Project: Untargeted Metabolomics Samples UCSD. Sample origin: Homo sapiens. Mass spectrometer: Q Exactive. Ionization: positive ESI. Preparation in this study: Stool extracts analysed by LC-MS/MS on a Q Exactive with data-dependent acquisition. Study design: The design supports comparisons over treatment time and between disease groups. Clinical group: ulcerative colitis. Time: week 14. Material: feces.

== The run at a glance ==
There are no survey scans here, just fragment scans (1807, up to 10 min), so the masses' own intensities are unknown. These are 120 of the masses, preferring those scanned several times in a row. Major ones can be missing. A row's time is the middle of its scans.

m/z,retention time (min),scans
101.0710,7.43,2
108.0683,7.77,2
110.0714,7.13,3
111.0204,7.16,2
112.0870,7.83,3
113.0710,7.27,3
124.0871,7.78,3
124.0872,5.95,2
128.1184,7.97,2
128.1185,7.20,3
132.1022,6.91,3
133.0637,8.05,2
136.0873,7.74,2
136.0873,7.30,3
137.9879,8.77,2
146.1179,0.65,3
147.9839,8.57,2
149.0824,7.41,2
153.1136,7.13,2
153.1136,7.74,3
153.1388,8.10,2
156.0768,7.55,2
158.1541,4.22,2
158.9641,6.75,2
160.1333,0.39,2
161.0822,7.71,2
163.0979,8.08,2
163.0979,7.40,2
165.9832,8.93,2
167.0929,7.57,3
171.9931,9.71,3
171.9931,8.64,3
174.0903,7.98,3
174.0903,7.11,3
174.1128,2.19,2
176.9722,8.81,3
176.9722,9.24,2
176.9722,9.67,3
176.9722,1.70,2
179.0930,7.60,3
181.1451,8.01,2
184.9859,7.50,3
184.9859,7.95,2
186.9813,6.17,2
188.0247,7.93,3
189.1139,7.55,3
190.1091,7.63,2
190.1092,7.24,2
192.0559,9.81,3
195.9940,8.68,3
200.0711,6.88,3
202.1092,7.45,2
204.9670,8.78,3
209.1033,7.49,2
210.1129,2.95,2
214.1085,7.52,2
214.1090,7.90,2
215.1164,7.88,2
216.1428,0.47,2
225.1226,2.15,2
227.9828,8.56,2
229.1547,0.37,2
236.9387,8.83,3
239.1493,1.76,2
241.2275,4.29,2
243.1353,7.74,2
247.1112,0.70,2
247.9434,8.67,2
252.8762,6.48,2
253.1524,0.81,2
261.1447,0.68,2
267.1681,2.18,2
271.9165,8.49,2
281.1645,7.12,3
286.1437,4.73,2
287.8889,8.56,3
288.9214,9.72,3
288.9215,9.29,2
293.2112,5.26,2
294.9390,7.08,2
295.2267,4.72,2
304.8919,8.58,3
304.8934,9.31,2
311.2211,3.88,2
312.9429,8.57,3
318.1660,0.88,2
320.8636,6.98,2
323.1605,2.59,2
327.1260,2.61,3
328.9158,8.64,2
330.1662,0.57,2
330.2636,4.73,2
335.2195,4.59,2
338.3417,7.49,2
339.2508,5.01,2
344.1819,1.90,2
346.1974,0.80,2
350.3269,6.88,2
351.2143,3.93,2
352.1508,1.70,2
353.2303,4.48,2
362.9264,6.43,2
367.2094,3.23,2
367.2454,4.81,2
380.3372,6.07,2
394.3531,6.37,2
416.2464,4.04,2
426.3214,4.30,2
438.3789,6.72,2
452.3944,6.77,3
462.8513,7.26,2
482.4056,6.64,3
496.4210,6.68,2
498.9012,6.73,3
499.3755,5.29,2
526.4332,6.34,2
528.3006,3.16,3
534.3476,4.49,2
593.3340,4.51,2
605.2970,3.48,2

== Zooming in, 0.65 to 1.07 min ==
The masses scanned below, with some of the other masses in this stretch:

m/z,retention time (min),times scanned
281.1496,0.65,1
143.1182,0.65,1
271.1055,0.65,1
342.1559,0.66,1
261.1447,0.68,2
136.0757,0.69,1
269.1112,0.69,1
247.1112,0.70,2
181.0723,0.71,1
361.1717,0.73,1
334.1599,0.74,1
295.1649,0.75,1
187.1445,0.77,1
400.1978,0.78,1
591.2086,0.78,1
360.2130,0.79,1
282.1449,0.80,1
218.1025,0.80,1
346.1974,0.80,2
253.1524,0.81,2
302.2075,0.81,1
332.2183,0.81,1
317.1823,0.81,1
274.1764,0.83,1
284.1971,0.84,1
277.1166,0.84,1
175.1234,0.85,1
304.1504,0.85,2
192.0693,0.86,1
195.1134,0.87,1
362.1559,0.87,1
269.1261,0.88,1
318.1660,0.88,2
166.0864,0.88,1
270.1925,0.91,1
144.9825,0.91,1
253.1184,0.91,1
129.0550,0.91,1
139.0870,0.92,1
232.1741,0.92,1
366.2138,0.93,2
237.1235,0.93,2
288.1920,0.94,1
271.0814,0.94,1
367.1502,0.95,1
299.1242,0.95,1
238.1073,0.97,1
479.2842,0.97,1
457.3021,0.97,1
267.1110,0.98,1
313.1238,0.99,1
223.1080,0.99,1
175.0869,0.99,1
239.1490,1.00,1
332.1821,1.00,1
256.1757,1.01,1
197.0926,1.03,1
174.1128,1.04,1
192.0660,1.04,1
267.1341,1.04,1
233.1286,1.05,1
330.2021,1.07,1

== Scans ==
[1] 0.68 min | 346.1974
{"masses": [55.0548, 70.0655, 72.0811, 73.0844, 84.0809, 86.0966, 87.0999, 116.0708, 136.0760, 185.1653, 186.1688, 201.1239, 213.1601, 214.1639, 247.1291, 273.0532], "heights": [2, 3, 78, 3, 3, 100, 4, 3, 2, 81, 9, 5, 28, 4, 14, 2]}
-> C15H28N3O6+; most likely C15H27N3O6 as [M+H]+. No structure assigned. (p = 0.98). Class: Polypeptides.
Possible structures for C15H27N3O6 [M+H]+ (probability):
  Val-Leu-Asp, CC(C)CC(NC(=O)C(N)C(C)C)C(=O)NC(CC(=O)O)C(=O)O: 0.11
  Val-Ile-Asp, CCC(C)C(NC(=O)C(N)C(C)C)C(=O)NC(CC(=O)O)C(=O)O: 0.05
  Leu-Val-Asp, CC(C)CC(N)C(=O)NC(C(=O)NC(CC(=O)O)C(=O)O)C(C)C: 0.03
  not listed: 0.81
Peak assignments:
  72.0811 C4H10N+
  86.0966 C5H12N+
  185.1653 C10H21N2O+ (loss of C5H7NO5)
  201.1239 C9H17N2O3+ (loss of C6H11NO3)
  213.1601 C11H21N2O2+ (loss of C4H7NO4)
  247.1291 C10H19N2O5+ (loss of C5H9NO)

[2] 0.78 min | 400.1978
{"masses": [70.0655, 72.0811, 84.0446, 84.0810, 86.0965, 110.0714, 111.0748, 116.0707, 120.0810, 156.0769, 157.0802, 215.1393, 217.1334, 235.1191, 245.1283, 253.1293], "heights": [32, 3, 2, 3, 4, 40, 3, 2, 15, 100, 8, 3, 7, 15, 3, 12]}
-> [M+H]+ of C20H25N5O4; a weak lead is NC(Cc1ccccc1)C(=O)N1CCCC1C(=O)NC(Cc1cnc[nH]1)C(=O)O or something close to it. (p = 0.61). Class: Polypeptides.
Peak assignments:
  70.0655 C4H8N+
  110.0714 C5H8N3+
  120.0810 C8H10N+
  156.0769 C6H10N3O2+
  217.1334 C13H17N2O+ (loss of C7H9N3O3)
  235.1191 C11H15N4O2+ (loss of C9H11NO2)
  253.1293 C11H17N4O3+ (loss of C9H9NO)

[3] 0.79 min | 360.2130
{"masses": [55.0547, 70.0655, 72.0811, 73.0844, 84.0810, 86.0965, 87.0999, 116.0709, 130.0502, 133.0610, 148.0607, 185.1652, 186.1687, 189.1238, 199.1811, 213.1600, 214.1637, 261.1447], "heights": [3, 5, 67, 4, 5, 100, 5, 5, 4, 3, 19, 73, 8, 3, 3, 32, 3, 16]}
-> [M+H]+ of C16H29N3O6; a weak lead is Leu-Val-Glu, CC(C)CC(N)C(=O)NC(C(=O)NC(CCC(=O)O)C(=O)O)C(C)C or something close to it. (p = 0.51). Class: Polypeptides.
Possible structures for C16H29N3O6 [M+H]+ (probability):
  Leu-Val-Glu, CC(C)CC(N)C(=O)NC(C(=O)NC(CCC(=O)O)C(=O)O)C(C)C: 0.08
  Val-Leu-Glu, CC(C)CC(NC(=O)C(N)C(C)C)C(=O)NC(CCC(=O)O)C(=O)O: 0.06
  not listed: 0.86
Peak assignments:
  70.0655 C4H8N+
  72.0811 C4H10N+
  84.0810 C5H10N+
  86.0965 C5H12N+
  116.0709 C5H10NO2+
  148.0607 C5H10NO4+
  185.1652 C10H21N2O+ (loss of C6H9NO5)
  213.1600 C11H21N2O2+ (loss of C5H9NO4)
  261.1447 C11H21N2O5+ (loss of C5H9NO)

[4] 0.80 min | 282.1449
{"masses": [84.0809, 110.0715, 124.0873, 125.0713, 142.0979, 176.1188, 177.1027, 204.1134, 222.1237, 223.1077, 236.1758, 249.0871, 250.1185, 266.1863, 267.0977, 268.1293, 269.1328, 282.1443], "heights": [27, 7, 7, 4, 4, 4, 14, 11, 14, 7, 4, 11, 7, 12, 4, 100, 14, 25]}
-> Losses from the precursor: C2H4O2 to 222.1237. Tentative formulas, best first: C13H20N3O4+, score 0.76. If right, neutral C13H19N3O4, [M+H]+. Under C13H20N3O4+: peaks explained: 268.1293 C12H18N3O4+, 250.1185 C12H16N3O3+, 223.1077 C11H15N2O3+, 222.1237 C11H16N3O2+, 204.1134 C11H14N3O+, 177.1027 C10H13N2O+, 176.1188 C10H14N3+, 125.0713 C6H9N2O+, 124.0873 C6H10N3+, 110.0715 C5H8N3+, 84.0809 C5H10N+.

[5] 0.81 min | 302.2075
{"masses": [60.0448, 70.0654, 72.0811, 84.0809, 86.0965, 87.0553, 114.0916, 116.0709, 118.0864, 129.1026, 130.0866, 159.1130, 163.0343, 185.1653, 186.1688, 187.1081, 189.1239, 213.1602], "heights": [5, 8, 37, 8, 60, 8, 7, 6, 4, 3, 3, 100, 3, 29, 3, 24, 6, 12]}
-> [M+H]+ of C14H27N3O4; a weak lead is Val-Ala-Ile, CCC(C)C(NC(=O)C(C)NC(=O)C(N)C(C)C)C(=O)O or something close to it. (p = 0.50). Class: Polypeptides.
Peak assignments:
  60.0448 C2H6NO+
  70.0654 C4H8N+
  72.0811 C4H10N+
  84.0809 C5H10N+
  86.0965 C5H12N+
  87.0553 C3H7N2O+
  114.0916 C6H12NO+ (loss of C8H16N2O3)
  116.0709 C5H10NO2+ (loss of C9H18N2O2)
  118.0864 C5H12NO2+ (loss of C9H16N2O2)
  159.1130 C7H15N2O2+ (loss of C7H13NO2)
  185.1653 C10H21N2O+ (loss of C4H7NO3)
  187.1081 C8H15N2O3+ (loss of C6H13NO)
  189.1239 C8H17N2O3+ (loss of C6H11NO)
  213.1602 C11H21N2O2+ (loss of C3H7NO2)

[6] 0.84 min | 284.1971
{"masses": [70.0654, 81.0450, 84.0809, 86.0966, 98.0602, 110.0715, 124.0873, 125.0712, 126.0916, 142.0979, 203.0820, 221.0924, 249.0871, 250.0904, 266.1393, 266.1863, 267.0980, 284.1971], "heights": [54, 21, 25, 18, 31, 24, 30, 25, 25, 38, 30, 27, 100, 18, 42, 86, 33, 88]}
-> C14H26N3O3+; most likely C14H25N3O3 as [M+H]+. No structure assigned. (p = 0.81).
Possible structures for C14H25N3O3 [M+H]+ (probability):
  O=C(CCCCCCCO)NC(CO)Cc1cnc[nH]1 (in silico): 0.06
  CCC(O)CCCCC(=O)NC(CO)Cc1cnc[nH]1 (in silico): 0.05
  not listed: 0.89
Peak assignments:
  70.0654 C4H8N+
  81.0450 C4H5N2+
  84.0809 C5H10N+
  86.0966 C5H12N+ (loss of C9H14N2O3)
  98.0602 C5H8NO+ (loss of C9H18N2O2)
  110.0715 C5H8N3+ (loss of C9H18O3)
  124.0873 C6H10N3+ (loss of C8H16O3)
  125.0712 C6H9N2O+ (loss of C8H17NO2)
  126.0916 C7H12NO+ (loss of C7H14N2O2)
  142.0979 C6H12N3O+ (loss of C8H14O2)
  266.1863 C14H24N3O2+ (loss of H2O)
  284.1971 C14H26N3O3+ (precursor)

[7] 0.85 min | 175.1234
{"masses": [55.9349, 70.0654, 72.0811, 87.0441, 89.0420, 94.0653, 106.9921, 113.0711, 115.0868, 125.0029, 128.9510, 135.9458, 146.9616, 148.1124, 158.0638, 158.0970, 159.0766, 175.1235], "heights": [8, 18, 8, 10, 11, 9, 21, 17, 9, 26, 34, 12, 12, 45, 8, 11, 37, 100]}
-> The ion is C11H15N2+. May be an in-source fragment. Some main peaks are unassigned, so the spectrum may be mixed.

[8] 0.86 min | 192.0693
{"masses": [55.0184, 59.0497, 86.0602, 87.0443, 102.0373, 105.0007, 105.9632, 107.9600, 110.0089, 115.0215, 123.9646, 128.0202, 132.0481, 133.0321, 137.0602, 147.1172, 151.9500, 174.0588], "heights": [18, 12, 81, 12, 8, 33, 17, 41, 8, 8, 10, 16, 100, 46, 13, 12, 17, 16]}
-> [M+H]+ of C7H13NO3S; best candidate, uncertain: 3-(2-acetamidoethylsulfanyl)propanoic acid, CC(=O)NCCSCCC(=O)O. (p = 0.69). Class: Carboxylic acids and derivatives.
Possible structures for C7H13NO3S [M+H]+ (probability):
  3-(2-acetamidoethylsulfanyl)propanoic acid, CC(=O)NCCSCCC(=O)O: 0.69
  not listed: 0.31
Peak assignments:
  55.0184 C3H3O+ (loss of C4H11NO2S)
  59.0497 C3H7O+ (loss of C4H7NO2S)
  86.0602 C4H8NO+ (loss of C3H6O2S)
  87.0443 C4H7O2+ (loss of C3H7NOS)
  102.0373 C4H8NS+ (loss of C3H6O3)
  105.0007 C3H5O2S+ (loss of C4H9NO)
  115.0215 C5H7OS+ (loss of C2H7NO2)
  132.0481 C5H10NOS+ (loss of C2H4O2)
  133.0321 C5H9O2S+ (loss of C2H5NO)
  174.0588 C7H12NO2S+ (loss of H2O)

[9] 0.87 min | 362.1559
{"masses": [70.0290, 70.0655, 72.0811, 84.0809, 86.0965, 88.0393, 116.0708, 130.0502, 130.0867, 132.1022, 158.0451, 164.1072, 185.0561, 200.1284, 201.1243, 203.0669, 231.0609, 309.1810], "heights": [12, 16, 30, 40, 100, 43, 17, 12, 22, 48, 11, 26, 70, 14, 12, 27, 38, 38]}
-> C14H24N3O8+; most likely C14H23N3O8 as [M+H]+. No structure assigned. (p = 0.96). Class: Polypeptides.
Possible structures for C14H23N3O8 [M+H]+ (probability):
  Asp-Asp-Leu, CC(C)CC(NC(=O)C(CC(=O)O)NC(=O)C(N)CC(=O)O)C(=O)O: 0.06
  Asp-Asp-Ile, CCC(C)C(NC(=O)C(CC(=O)O)NC(=O)C(N)CC(=O)O)C(=O)O: 0.05
  not listed: 0.89
Peak assignments:
  70.0290 C3H4NO+
  70.0655 C4H8N+
  72.0811 C4H10N+
  84.0809 C5H10N+
  86.0965 C5H12N+
  88.0393 C3H6NO2+
  116.0708 C5H10NO2+
  130.0502 C5H8NO3+
  130.0867 C6H12NO2+
  132.1022 C6H14NO2+
  158.0451 C6H8NO4+
  164.1072 C10H14NO+ (loss of C4H10N2O7)
  185.0561 C7H9N2O4+ (loss of C7H15NO4)
  200.1284 C10H18NO3+ (loss of C4H6N2O5)
  201.1243 C9H17N2O3+ (loss of C5H7NO5)
  203.0669 C7H11N2O5+ (loss of C7H13NO3)
  231.0609 C8H11N2O6+ (loss of C6H13NO2)

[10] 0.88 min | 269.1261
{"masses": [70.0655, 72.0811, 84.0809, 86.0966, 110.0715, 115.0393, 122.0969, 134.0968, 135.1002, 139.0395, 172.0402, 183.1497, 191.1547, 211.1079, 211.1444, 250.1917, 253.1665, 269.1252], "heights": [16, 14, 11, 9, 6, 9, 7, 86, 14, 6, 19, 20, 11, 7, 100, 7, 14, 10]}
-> C11H22KN2O3+; most likely C11H22N2O3 as [M+K]+. No structure assigned. Another ion of the same compound would help confirm this. (p = 0.79).
Peak assignments:
  70.0655 C4H8N+ (loss of C7H14KNO3)
  72.0811 C4H10N+ (loss of C7H12KNO3)
  84.0809 C5H10N+ (loss of C6H12KNO3)
  86.0966 C5H12N+ (loss of C6H10KNO3)
  115.0393 C5H7O3+ (loss of C6H15KN2)
  122.0969 C8H12N+
  134.0968 C9H12N+
  139.0395 C7H7O3+
  172.0402 C8H9KN2+•
  183.1497 C10H19N2O+ (loss of CH3KO2)
  211.1444 C11H19N2O2+
  269.1252 C11H22KN2O3+ (precursor)

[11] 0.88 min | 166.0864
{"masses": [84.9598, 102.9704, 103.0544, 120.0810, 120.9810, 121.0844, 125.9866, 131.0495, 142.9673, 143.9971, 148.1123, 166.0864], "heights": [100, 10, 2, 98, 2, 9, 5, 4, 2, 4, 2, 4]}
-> [M+H]+ of C9H11NO2, probably Phenylalanine, NC(Cc1ccccc1)C(=O)O. Some main peaks are unassigned, so the spectrum may be mixed.

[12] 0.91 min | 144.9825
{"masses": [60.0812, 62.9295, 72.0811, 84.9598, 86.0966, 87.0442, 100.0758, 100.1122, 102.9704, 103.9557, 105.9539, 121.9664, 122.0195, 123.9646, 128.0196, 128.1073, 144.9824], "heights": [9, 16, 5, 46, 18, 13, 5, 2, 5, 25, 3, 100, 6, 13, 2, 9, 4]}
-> Likely inorganic or metal-containing ion. (p = 0.80)

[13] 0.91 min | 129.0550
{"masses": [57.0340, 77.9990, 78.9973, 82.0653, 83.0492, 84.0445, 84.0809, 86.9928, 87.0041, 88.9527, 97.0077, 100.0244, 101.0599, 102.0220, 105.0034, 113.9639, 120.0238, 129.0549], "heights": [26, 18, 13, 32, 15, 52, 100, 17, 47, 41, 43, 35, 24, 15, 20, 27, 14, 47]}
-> Losses from the precursor: CO to 101.0599, CH2O2 to 83.0492. By mass alone: 101.0599 C5H9O2+, 84.0445 C4H6NO+, 83.0492 C5H7O+, 57.0340 C3H5O+.

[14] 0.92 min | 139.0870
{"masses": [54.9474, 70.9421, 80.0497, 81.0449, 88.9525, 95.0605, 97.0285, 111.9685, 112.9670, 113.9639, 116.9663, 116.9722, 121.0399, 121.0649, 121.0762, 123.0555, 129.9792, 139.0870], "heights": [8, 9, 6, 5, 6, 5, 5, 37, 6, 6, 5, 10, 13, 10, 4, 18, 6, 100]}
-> Ion formula probably C7H11N2O+.

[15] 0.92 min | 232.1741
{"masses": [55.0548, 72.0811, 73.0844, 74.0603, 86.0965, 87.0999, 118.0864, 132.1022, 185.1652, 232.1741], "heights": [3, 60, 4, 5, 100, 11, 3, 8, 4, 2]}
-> [M+H]+ of C11H22N2O3; a weak lead is ValylIsoleucine, CCC(C)C(NC(=O)C(N)C(C)C)C(=O)O or something close to it. (p = 0.51) Class: Carboxylic acids and derivatives. The selected precursor is its M+1 isotope peak.

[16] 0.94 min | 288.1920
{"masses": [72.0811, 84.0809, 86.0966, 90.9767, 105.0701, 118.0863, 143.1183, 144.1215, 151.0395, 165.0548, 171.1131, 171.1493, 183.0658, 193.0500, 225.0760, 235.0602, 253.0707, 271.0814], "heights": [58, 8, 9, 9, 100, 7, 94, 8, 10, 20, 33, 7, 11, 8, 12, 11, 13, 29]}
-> C13H26N3O4+; most likely C13H25N3O4 as [M+H]+. No structure assigned. (p = 0.96).
Possible structures for C13H25N3O4 [M+H]+ (probability):
  Ala-Val-Val, CC(N)C(=O)NC(C(=O)NC(C(=O)O)C(C)C)C(C)C: 0.51
  not listed: 0.49
Peak assignments:
  72.0811 C4H10N+
  84.0809 C5H10N+
  86.0966 C5H12N+
  105.0701 C8H9+
  118.0863 C5H12NO2+ (loss of C8H14N2O2)
  143.1183 C7H15N2O+ (loss of C6H11NO3)
  151.0395 C8H7O3+
  171.1131 C8H15N2O2+ (loss of C5H11NO2)
  171.1493 C9H19N2O+ (loss of C4H7NO3)

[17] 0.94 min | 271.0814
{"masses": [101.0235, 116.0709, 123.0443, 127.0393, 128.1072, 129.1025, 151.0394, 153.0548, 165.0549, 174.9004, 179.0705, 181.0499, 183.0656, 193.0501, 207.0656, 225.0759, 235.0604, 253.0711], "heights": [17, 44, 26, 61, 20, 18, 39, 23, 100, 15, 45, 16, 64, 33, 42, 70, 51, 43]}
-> Losses from the precursor: H2O to 253.0711, 2 H2O to 235.0604, CH2O2 to 225.0759, CH2O2 + H2O to 207.0656. By mass alone: 153.0548 C8H9O3+, 127.0393 C6H7O3+, 123.0443 C7H7O2+, 116.0709 C5H10NO2+, 101.0235 C4H5O3+.

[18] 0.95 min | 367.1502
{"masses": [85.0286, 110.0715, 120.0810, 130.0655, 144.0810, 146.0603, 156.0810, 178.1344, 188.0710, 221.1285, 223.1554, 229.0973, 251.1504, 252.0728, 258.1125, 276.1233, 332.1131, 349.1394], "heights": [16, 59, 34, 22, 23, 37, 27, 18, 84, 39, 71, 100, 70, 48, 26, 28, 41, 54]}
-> [M+H]+ of C17H22N2O7; a weak lead is 1-beta-D-Glucopyranosyl-L-tryptophan, NC(Cc1cn(C2OC(CO)C(O)C(O)C2O)c2ccccc12)C(=O)O or something close to it. (p = 0.66).
Possible structures for C17H22N2O7 [M+H]+ (probability):
  1-beta-D-Glucopyranosyl-L-tryptophan, NC(Cc1cn(C2OC(CO)C(O)C(O)C2O)c2ccccc12)C(=O)O: 0.16
  Tryptophan 2-C-mannoside, NC(Cc1c(C2OC(CO)C(O)C(O)C2O)[nH]c2ccccc12)C(=O)O: 0.04
  not listed: 0.80
Peak assignments:
  85.0286 C4H5O2+
  120.0810 C8H10N+
  130.0655 C9H8N+
  144.0810 C10H10N+
  146.0603 C9H8NO+
  156.0810 C11H10N+
  188.0710 C11H10NO2+ (loss of C6H13NO5)
  221.1285 C12H17N2O2+ (loss of C5H6O5)
  229.0973 C13H13N2O2+ (loss of C4H10O5)
  258.1125 C15H16NO3+ (loss of C2H7NO4)
  276.1233 C15H18NO4+ (loss of C2H5NO3)
  332.1131 C17H18NO6+ (loss of H2O + NH3)
  349.1394 C17H21N2O6+ (loss of H2O)

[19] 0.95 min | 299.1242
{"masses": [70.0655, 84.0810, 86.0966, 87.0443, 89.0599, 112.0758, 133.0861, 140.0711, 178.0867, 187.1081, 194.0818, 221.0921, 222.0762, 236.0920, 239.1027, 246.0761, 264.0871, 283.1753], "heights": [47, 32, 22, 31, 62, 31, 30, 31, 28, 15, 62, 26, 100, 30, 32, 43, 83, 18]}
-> The ion is C13H19N2O6+. (p = 0.99).
Possible structures for C13H15NO6 [M+NH4]+ (probability):
  O=C(O)CCc1cc(O)c2n(c1=O)C(C(=O)O)CCC2: 0.11
  not listed: 0.89
Peak assignments:
  70.0655 C4H8N+
  84.0810 C5H10N+
  86.0966 C5H12N+
  87.0443 C4H7O2+
  89.0599 C4H9O2+
  112.0758 C6H10NO+ (loss of C7H9NO5)
  133.0861 C6H13O3+ (loss of C7H6N2O3)
  140.0711 C7H10NO2+ (loss of C6H9NO4)
  178.0867 C10H12NO2+ (loss of C3H7NO4)
  187.1081 C8H15N2O3+ (loss of C5H4O3)
  194.0818 C10H12NO3+ (loss of C3H7NO3)
  221.0921 C11H13N2O3+ (loss of C2H6O3)
  222.0762 C11H12NO4+ (loss of C2H7NO2)
  236.0920 C12H14NO4+ (loss of CH5NO2)
  239.1027 C11H15N2O4+ (loss of C2H4O2)
  246.0761 C13H12NO4+ (loss of 2 H2O + NH3)
  264.0871 C13H14NO5+ (loss of H2O + NH3)

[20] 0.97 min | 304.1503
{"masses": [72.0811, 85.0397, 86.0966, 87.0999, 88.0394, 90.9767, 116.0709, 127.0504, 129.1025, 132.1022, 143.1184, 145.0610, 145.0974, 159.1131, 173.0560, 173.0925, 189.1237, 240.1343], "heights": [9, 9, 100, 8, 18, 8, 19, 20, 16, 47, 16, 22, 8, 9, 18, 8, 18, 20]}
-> C12H22N3O6+; most likely C12H21N3O6 as [M+H]+. No structure assigned. (p = 0.96). Class: Polypeptides.
Possible structures for C12H21N3O6 [M+H]+ (probability):
  Asp-Gly-Ile, CCC(C)C(NC(=O)CNC(=O)C(N)CC(=O)O)C(=O)O: 0.06
  Asp-Gly-Leu, CC(C)CC(NC(=O)CNC(=O)C(N)CC(=O)O)C(=O)O: 0.05
  not listed: 0.89
Peak assignments:
  72.0811 C4H10N+
  85.0397 C3H5N2O+
  86.0966 C5H12N+
  88.0394 C3H6NO2+
  116.0709 C5H10NO2+ (loss of C7H12N2O4)
  127.0504 C5H7N2O2+ (loss of C7H15NO4)
  129.1025 C6H13N2O+ (loss of C6H9NO5)
  132.1022 C6H14NO2+ (loss of C6H8N2O4)
  143.1184 C7H15N2O+ (loss of C5H7NO5)
  145.0610 C5H9N2O3+ (loss of C7H13NO3)
  145.0974 C6H13N2O2+ (loss of C6H9NO4)
  159.1131 C7H15N2O2+ (loss of C5H7NO4)
  173.0560 C6H9N2O4+ (loss of C6H13NO2)
  173.0925 C7H13N2O3+ (loss of C5H9NO3)
  189.1237 C8H17N2O3+ (loss of C4H5NO3)
  240.1343 C11H18N3O3+ (loss of CH2O2 + H2O)

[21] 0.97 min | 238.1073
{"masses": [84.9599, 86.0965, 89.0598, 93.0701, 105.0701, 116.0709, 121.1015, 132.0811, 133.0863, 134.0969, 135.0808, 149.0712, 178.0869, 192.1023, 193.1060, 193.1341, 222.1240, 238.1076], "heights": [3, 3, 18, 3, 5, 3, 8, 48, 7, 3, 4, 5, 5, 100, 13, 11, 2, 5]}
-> C12H16NO4+; most likely C12H15NO4 as [M+H]+. No structure assigned. (p = 0.98). Class: Carboxylic acids and derivatives.
Peak assignments:
  89.0598 C4H9O2+ (loss of C8H7NO2)
  105.0701 C8H9+ (loss of C4H7NO4)
  121.1015 C9H13+ (loss of C3H3NO4)
  132.0811 C9H10N+ (loss of C3H6O4)
  135.0808 C9H11O+ (loss of C3H5NO3)
  178.0869 C10H12NO2+ (loss of C2H4O2)
  192.1023 C11H14NO2+ (loss of CH2O2)
  238.1076 C12H16NO4+ (precursor)

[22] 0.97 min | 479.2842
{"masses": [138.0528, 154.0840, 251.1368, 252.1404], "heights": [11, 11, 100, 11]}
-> The ion is C22H40N4NaO6+. (p = 0.97). Class: Carboxylic acids and derivatives.
Peak assignments:
  138.0528 C5H9NNaO2+
  154.0840 C6H13NNaO2+
  251.1368 C11H20N2NaO3+

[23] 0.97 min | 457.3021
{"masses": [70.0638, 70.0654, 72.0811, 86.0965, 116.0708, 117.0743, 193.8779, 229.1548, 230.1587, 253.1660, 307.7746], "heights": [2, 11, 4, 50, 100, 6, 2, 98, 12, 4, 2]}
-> The ion is C22H41N4O6+. (p = 0.99). Class: Carboxylic acids and derivatives.
Peak assignments:
  70.0654 C4H8N+
  86.0965 C5H12N+
  116.0708 C5H10NO2+
  229.1548 C11H21N2O3+

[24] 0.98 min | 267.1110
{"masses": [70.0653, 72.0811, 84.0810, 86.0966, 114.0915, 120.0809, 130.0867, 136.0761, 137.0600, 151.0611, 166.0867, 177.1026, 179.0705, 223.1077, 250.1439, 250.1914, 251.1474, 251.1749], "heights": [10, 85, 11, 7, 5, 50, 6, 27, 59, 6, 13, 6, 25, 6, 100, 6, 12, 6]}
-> By mass alone: 166.0867 C9H12NO2+, 136.0761 C8H10NO+, 130.0867 C6H12NO2+, 120.0809 C8H10N+, 114.0915 C6H12NO+, 86.0966 C5H12N+, 84.0810 C5H10N+, 72.0811 C4H10N+, 70.0653 C4H8N+.

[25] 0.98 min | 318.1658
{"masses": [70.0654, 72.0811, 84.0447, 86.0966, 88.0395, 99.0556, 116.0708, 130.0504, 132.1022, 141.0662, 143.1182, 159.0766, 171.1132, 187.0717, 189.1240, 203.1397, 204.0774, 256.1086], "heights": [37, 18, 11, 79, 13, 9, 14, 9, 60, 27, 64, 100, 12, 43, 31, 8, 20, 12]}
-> C13H24N3O6+; most likely C13H23N3O6 as [M+H]+. No structure assigned. (p = 0.95).
Peak assignments:
  70.0654 C4H8N+
  72.0811 C4H10N+
  84.0447 C4H6NO+
  86.0966 C5H12N+
  88.0395 C3H6NO2+
  99.0556 C4H7N2O+
  116.0708 C5H10NO2+
  130.0504 C5H8NO3+ (loss of C8H16N2O3)
  132.1022 C6H14NO2+ (loss of C7H10N2O4)
  141.0662 C6H9N2O2+ (loss of C7H15NO4)
  143.1182 C7H15N2O+ (loss of C6H9NO5)
  159.0766 C6H11N2O3+ (loss of C7H13NO3)
  171.1132 C8H15N2O2+ (loss of C5H9NO4)
  187.0717 C7H11N2O4+ (loss of C6H13NO2)
  189.1240 C8H17N2O3+ (loss of C5H7NO3)
  203.1397 C9H19N2O3+ (loss of C4H5NO3)
  204.0774 C10H10N3O2+

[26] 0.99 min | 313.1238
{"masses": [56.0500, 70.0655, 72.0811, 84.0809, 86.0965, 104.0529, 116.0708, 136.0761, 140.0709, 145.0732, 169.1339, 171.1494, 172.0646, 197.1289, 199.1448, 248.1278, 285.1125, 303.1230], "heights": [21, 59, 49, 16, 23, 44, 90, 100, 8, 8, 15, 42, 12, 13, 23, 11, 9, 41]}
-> By mass alone: 171.1494 C9H19N2O+, 169.1339 C9H17N2O+, 140.0709 C7H10NO2+, 136.0761 C8H10NO+, 116.0708 C5H10NO2+, 86.0965 C5H12N+, 84.0809 C5H10N+, 72.0811 C4H10N+, 70.0655 C4H8N+, 56.0500 C3H6N+. Tentative formulas, best first: C10H21N2O9+, score 0.13.

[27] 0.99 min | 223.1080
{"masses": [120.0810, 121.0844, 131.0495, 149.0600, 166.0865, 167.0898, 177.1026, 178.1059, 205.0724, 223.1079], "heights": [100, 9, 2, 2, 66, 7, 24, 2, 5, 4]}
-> Glycyl-L-phenylalanine, C11H14N2O3, [M+H]+, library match (level 2). SMILES C(=O)(O)C(Cc1ccccc1)NC(=O)CN. Compound class: Organic acids and derivatives > Carboxylic acids and derivatives.
Peak assignments:
  120.0810 C8H10N+ phenylalanine immonium
  131.0495 C9H7O+ (loss of C2H8N2O2)
  149.0600 C9H9O2+ from *C(Cc1ccccc1)C(=O)O
  166.0865 C9H12NO2+ from *NC(Cc1ccccc1)C(=O)O
  177.1026 C10H13N2O+ (loss of CH2O2)
  223.1079 C11H15N2O3+ (precursor)

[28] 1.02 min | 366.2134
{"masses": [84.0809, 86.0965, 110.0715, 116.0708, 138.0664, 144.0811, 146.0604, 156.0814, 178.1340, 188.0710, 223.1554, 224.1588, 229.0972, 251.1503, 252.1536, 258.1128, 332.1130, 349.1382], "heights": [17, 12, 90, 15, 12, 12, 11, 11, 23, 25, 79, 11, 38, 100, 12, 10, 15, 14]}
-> C17H28N5O4+; most likely C17H27N5O4 as [M+H]+. No structure assigned. (p = 0.94). Class: Carboxylic acids and derivatives.
Peak assignments:
  84.0809 C5H10N+
  86.0965 C5H12N+
  110.0715 C5H8N3+
  116.0708 C5H10NO2+
  138.0664 C6H8N3O+
  144.0811 C10H10N+
  146.0604 C9H8NO+
  156.0814 C11H10N+
  178.1340 C10H16N3+ (loss of C7H12N2O4)
  188.0710 C11H10NO2+ (loss of C6H18N4O2)
  223.1554 C11H19N4O+ (loss of C6H9NO3)
  251.1503 C12H19N4O2+ (loss of C5H9NO2)
  258.1128 C15H16NO3+

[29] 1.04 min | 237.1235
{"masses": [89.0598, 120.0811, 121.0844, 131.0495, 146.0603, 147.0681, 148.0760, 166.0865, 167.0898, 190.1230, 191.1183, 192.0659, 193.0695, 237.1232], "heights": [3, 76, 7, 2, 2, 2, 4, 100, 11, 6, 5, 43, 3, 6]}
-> The ion is C12H17N2O3+. (p = 1.00). Class: Carboxylic acids and derivatives.
Possible structures for C12H16N2O3 [M+H]+ (probability):
  Ala-phe, CC(N)C(=O)NC(Cc1ccccc1)C(=O)O: 0.29
  2-(ethylcarbamoylamino)-3-phenylpropanoic acid, CCNC(=O)NC(Cc1ccccc1)C(=O)O: 0.08
  beta-Ala-Phe, NCCC(=O)NC(Cc1ccccc1)C(=O)O: 0.03
  not listed: 0.60
Peak assignments:
  120.0811 C8H10N+ (loss of C4H7NO3)
  166.0865 C9H12NO2+ (loss of C3H5NO)
  191.1183 C11H15N2O+ (loss of CH2O2)
  192.0659 C10H10NO3+ (loss of C2H7N)
  237.1232 C12H17N2O3+ (precursor)

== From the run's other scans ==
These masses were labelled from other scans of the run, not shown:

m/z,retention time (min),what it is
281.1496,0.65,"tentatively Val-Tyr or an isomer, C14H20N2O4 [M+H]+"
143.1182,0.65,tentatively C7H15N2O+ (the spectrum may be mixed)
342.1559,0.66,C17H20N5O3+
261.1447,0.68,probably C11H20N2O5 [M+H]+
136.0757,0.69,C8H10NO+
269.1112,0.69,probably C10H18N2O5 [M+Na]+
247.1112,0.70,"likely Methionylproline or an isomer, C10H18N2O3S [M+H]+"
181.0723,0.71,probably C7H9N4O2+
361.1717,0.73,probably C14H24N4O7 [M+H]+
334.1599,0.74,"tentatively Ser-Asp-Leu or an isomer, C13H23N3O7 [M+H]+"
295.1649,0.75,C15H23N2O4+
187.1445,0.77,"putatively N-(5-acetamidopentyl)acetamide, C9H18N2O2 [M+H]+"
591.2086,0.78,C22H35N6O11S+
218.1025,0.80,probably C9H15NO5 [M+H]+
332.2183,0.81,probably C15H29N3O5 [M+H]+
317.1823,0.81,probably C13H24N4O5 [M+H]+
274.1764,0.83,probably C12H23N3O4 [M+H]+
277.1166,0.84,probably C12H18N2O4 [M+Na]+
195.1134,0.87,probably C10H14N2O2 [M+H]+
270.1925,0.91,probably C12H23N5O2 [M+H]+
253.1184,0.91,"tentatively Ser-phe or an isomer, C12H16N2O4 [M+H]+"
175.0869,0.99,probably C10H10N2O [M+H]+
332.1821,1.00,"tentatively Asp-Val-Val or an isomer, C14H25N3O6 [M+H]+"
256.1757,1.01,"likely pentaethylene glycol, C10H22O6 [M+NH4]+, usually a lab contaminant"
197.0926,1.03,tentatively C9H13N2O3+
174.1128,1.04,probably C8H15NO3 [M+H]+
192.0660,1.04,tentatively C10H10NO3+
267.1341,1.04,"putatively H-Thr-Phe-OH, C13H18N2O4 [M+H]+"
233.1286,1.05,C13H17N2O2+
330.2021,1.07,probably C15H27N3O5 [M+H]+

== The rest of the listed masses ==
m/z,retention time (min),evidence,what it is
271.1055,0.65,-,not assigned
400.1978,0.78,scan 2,"tentatively NC(Cc1ccccc1)C(=O)N1CCCC1C(=O)NC(Cc1cnc[nH]1)C(=O)O or an isomer, C20H25N5O4 [M+H]+"
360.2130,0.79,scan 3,"tentatively Leu-Val-Glu or an isomer, C16H29N3O6 [M+H]+"
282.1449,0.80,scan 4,not assigned
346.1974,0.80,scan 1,probably C15H27N3O6 [M+H]+
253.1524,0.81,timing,probably [M+Na]+ of the molecule that gives 269.1261 (C11H22N2O3)
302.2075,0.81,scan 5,"tentatively Val-Ala-Ile or an isomer, C14H27N3O4 [M+H]+"
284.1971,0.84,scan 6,probably C14H25N3O3 [M+H]+
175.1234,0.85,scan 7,probably C11H15N2+ (the spectrum may be mixed)
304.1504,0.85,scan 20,probably C12H21N3O6 [M+H]+
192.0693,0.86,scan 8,"tentatively 3-(2-acetamidoethylsulfanyl)propanoic acid, C7H13NO3S [M+H]+"
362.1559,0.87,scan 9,probably C14H23N3O8 [M+H]+
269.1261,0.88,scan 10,probably C11H22N2O3 [M+K]+
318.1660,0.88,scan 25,probably C13H23N3O6 [M+H]+
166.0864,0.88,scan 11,"likely Phenylalanine, C9H11NO2 [M+H]+ (the spectrum may be mixed)"
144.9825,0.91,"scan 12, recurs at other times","probably an inorganic or metal-containing ion (perhaps background, or a peak's tail)"
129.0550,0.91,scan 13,not assigned
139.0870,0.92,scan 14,tentatively C7H11N2O+
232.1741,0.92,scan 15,perhaps an isotope peak of C11H23N2O3+
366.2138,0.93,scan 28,probably C17H27N5O4 [M+H]+
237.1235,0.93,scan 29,C12H17N2O3+
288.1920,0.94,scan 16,probably C13H25N3O4 [M+H]+
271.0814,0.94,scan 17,not assigned
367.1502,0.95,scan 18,"tentatively 1-beta-D-Glucopyranosyl-L-tryptophan or an isomer, C17H22N2O7 [M+H]+"
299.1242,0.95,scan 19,C13H19N2O6+
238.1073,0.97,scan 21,probably C12H15NO4 [M+H]+
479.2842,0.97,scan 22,C22H40N4NaO6+
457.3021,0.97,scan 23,C22H41N4O6+
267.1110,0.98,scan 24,not assigned
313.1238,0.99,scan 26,not assigned
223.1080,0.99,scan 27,"putatively Glycyl-L-phenylalanine, C11H14N2O3 [M+H]+"
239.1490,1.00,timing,"probably [M+H]+ of the molecule that gives 256.1757 (likely pentaethylene glycol), usually a lab contaminant"

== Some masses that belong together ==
- At 0.88 min, 2 masses probably come from one molecule, C11H22N2O3: 269.1261 [M+K]+ and 253.1524 [M+Na]+.
- At 1.01 min, 2 masses probably come from one molecule, likely pentaethylene glycol (C10H22O6), usually a lab contaminant: 256.1757 [M+NH4]+ and 239.1490 [M+H]+.